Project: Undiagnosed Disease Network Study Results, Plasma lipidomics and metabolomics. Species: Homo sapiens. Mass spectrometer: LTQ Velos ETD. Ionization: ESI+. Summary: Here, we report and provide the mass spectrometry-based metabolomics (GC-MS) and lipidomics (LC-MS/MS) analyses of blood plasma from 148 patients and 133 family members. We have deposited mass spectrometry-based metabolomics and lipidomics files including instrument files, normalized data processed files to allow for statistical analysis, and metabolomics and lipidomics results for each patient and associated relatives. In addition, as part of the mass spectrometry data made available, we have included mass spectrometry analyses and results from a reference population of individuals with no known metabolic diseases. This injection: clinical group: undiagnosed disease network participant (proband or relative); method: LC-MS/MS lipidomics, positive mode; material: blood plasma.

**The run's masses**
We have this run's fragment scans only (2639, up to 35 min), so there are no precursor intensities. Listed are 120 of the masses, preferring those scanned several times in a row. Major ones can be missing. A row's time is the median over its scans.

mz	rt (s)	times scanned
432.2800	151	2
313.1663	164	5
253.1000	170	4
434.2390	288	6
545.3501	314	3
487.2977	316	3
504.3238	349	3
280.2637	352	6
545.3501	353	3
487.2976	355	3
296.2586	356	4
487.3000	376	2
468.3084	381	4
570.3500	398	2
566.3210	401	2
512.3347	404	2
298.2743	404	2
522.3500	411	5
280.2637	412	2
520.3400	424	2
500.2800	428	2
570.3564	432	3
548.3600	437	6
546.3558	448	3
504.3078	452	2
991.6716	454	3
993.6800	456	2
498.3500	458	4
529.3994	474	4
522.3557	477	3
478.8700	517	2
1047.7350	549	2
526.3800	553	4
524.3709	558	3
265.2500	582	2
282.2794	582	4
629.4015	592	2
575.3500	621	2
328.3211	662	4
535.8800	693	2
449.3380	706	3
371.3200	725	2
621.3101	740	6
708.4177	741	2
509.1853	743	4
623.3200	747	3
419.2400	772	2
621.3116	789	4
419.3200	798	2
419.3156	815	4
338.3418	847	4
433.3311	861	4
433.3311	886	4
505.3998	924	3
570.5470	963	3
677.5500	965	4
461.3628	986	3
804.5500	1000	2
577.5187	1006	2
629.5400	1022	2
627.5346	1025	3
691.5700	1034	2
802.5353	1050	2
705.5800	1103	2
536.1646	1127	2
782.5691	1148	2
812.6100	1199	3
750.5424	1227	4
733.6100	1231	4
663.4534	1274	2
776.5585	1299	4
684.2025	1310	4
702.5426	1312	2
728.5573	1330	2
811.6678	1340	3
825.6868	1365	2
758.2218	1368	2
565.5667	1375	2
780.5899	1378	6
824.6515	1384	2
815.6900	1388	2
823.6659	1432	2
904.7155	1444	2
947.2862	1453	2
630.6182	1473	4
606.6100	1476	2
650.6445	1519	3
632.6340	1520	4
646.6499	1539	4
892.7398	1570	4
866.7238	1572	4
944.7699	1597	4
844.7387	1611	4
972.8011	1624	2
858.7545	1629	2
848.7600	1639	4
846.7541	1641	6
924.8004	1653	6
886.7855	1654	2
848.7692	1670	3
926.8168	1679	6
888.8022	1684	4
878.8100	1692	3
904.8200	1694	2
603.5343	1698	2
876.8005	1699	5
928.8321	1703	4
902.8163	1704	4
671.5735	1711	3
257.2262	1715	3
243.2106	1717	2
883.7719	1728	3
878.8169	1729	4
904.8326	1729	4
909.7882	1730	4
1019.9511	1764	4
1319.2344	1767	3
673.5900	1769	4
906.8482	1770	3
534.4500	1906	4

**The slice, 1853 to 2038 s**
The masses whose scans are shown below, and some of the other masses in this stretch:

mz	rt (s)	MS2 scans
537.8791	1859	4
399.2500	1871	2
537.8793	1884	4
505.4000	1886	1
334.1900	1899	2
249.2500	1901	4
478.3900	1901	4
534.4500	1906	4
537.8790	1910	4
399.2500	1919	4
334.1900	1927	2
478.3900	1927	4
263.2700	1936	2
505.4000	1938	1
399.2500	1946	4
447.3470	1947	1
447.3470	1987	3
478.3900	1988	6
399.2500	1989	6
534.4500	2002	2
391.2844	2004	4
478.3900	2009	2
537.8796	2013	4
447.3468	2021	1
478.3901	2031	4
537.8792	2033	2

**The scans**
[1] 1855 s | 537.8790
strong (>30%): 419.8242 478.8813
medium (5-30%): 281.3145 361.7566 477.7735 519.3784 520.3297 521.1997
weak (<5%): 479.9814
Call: Likely inorganic or metal-containing ion.

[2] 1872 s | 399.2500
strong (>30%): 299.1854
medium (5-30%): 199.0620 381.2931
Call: Composition C18H40O7P+; not identified further. A better scan would help confirm this.

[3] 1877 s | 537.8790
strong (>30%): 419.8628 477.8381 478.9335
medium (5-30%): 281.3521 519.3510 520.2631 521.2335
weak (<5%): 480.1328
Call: Likely inorganic or metal-containing ion. A better scan would help confirm this.

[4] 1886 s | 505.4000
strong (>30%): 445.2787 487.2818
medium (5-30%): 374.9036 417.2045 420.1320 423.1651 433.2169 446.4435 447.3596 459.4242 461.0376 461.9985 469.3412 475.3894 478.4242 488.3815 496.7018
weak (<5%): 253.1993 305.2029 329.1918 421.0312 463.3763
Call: Ion formula probably C30H53N2O4+. A better scan would help confirm this.

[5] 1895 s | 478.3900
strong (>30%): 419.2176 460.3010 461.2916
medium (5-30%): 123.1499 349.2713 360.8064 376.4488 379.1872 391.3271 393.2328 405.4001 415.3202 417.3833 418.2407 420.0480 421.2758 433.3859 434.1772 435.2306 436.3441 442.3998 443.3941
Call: Ion formula probably C29H52NO4+. A better scan would help confirm this.

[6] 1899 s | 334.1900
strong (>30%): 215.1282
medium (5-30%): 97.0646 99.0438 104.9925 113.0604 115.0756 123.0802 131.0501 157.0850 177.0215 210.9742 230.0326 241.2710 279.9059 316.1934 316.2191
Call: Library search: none. No confident formula. Fragments with one fitting formula: 115.0756 C6H11O2+, 113.0604 C6H9O2+.

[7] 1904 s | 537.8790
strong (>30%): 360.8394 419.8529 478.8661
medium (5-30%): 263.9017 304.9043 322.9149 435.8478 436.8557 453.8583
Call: Likely inorganic or metal-containing ion.

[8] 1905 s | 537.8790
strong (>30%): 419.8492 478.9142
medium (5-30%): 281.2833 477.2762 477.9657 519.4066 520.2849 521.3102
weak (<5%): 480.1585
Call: Likely inorganic or metal-containing ion. A better scan would help confirm this.

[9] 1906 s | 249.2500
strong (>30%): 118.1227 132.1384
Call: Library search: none. No confident formula.

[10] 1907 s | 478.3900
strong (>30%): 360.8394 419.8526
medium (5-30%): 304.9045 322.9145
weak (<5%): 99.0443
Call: Ion formula probably C29H52NO4+. A better scan would help confirm this. Much of the strong signal is not assigned to this ion.

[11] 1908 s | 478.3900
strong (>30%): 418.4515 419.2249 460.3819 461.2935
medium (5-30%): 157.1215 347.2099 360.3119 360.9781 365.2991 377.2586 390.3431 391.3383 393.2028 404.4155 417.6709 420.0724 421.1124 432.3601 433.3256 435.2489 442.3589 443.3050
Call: Ion formula probably C29H52NO4+. A better scan would help confirm this.

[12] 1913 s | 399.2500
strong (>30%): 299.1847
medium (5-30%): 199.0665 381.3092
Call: Composition C18H40O7P+; not identified further. A better scan would help confirm this.

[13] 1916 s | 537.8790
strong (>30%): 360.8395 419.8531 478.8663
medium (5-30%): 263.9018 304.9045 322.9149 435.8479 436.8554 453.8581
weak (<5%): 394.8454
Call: Likely inorganic or metal-containing ion.

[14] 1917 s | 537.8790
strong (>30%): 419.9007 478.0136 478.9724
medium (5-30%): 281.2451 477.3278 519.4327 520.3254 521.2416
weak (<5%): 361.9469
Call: Likely inorganic or metal-containing ion.

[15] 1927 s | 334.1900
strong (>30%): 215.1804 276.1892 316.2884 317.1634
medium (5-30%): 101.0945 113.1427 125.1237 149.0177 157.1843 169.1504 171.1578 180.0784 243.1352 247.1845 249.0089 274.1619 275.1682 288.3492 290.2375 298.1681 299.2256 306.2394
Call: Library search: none. No confident formula. Neutral losses: NH3 to 317.1634, 2 H2O to 298.1681.

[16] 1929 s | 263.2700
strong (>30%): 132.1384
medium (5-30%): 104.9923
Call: Ion formula probably C14H35N2O2+.
Assigned peaks: 132.1384 C7H18NO+

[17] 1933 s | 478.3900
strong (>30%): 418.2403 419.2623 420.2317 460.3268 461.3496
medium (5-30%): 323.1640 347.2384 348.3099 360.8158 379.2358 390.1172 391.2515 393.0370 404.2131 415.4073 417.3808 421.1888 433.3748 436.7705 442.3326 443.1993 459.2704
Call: Ion formula probably C29H52NO4+. A better scan would help confirm this.

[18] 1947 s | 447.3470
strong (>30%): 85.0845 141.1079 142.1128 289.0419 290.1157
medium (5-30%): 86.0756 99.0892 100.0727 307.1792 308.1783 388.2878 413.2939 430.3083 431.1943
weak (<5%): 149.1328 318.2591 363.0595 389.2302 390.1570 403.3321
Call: Ion formula probably C28H47O4+. A better scan would help confirm this. Much of the strong signal is not assigned to this ion.

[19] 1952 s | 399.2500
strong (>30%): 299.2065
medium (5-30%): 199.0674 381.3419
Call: Composition C18H40O7P+; not identified further. A better scan would help confirm this.

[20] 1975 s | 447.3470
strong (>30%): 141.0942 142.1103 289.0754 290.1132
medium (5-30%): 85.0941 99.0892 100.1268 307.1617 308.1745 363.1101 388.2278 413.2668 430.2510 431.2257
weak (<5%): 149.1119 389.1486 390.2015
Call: Ion formula probably C28H47O4+. A better scan would help confirm this. Much of the strong signal is not assigned to this ion.

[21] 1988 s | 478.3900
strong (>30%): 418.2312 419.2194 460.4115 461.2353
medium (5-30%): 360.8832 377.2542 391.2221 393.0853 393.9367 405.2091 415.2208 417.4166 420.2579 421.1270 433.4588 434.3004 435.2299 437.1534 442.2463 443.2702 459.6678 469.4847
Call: Ion formula probably C29H52NO4+. A better scan would help confirm this.

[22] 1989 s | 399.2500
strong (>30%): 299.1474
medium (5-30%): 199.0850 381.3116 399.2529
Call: Composition C18H40O7P+; not identified further. A better scan would help confirm this. Much of the strong signal is not assigned to this ion.

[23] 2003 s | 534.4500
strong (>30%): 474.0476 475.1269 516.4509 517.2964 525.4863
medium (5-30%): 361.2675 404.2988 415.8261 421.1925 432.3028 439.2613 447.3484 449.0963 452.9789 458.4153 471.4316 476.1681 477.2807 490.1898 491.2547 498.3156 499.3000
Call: Ion formula probably C33H60NO4+. A better scan would help confirm this.

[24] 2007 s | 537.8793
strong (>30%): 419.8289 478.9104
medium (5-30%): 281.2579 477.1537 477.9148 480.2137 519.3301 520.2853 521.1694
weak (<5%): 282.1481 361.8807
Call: Likely inorganic or metal-containing ion. A better scan would help confirm this.

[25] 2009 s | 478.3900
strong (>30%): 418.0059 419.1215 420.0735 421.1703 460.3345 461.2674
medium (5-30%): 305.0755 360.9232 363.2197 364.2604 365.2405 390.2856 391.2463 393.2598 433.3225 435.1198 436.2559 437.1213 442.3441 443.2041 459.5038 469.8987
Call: Ion formula probably C29H52NO4+. A better scan would help confirm this.

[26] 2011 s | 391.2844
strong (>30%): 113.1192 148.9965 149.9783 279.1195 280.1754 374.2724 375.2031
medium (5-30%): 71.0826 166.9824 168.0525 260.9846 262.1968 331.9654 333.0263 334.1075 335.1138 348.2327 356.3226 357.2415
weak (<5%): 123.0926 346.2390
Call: Composition C24H39O4+; not identified further. A better scan would help confirm this. Much of the strong signal is not assigned to this ion.

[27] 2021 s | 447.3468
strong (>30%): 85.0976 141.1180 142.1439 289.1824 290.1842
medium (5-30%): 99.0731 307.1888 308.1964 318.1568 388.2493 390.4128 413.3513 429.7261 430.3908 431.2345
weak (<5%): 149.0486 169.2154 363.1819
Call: Ion formula probably C28H47O4+. Much of the strong signal is not assigned to this ion.

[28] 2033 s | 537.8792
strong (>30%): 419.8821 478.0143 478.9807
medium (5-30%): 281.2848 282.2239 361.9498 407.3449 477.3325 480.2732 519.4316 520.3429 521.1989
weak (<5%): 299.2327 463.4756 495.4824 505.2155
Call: Likely inorganic or metal-containing ion. A better scan would help confirm this.

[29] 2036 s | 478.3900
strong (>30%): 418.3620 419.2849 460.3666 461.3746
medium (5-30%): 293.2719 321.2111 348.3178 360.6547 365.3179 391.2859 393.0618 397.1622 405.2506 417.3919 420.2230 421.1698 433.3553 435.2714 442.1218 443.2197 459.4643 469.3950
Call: Ion formula probably C29H52NO4+. A better scan would help confirm this.

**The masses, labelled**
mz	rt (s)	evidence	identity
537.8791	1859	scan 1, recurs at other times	probably an inorganic or metal-containing ion (perhaps background, or a peak's tail)
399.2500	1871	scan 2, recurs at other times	probably C18H40O7P+ (perhaps background, or a peak's tail)
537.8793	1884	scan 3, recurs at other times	probably an inorganic or metal-containing ion (perhaps background, or a peak's tail)
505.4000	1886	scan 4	tentatively C30H53N2O4+
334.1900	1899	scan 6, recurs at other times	unassigned (perhaps background, or a peak's tail)
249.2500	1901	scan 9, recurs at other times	unassigned (perhaps background, or a peak's tail)
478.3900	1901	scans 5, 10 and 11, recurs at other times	tentatively C29H52NO4+ (perhaps background, or a peak's tail)
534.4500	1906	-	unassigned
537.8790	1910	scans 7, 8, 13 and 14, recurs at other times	probably an inorganic or metal-containing ion (perhaps background, or a peak's tail)
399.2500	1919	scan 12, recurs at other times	probably C18H40O7P+ (perhaps background, or a peak's tail)
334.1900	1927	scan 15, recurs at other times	unassigned (perhaps background, or a peak's tail)
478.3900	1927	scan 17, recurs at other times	tentatively C29H52NO4+ (perhaps background, or a peak's tail)
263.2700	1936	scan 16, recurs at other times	tentatively C14H35N2O2+ (perhaps background, or a peak's tail)
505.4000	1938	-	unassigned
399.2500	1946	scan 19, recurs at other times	probably C18H40O7P+ (perhaps background, or a peak's tail)
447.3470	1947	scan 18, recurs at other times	tentatively C28H47O4+ (the spectrum may be mixed) (perhaps background, or a peak's tail)
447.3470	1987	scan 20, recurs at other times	tentatively C28H47O4+ (the spectrum may be mixed) (perhaps background, or a peak's tail)
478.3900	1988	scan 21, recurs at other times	tentatively C29H52NO4+ (perhaps background, or a peak's tail)
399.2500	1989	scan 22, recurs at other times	probably C18H40O7P+ (the spectrum may be mixed) (perhaps background, or a peak's tail)
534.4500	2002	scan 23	tentatively C33H60NO4+
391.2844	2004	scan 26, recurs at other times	probably C24H39O4+ (the spectrum may be mixed) (perhaps background, or a peak's tail)
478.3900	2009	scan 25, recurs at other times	tentatively C29H52NO4+ (perhaps background, or a peak's tail)
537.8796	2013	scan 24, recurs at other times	probably an inorganic or metal-containing ion (perhaps background, or a peak's tail)
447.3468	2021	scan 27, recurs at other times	tentatively C28H47O4+ (the spectrum may be mixed) (perhaps background, or a peak's tail)
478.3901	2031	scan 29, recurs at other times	tentatively C29H52NO4+ (perhaps background, or a peak's tail)
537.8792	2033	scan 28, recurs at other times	probably an inorganic or metal-containing ion (perhaps background, or a peak's tail)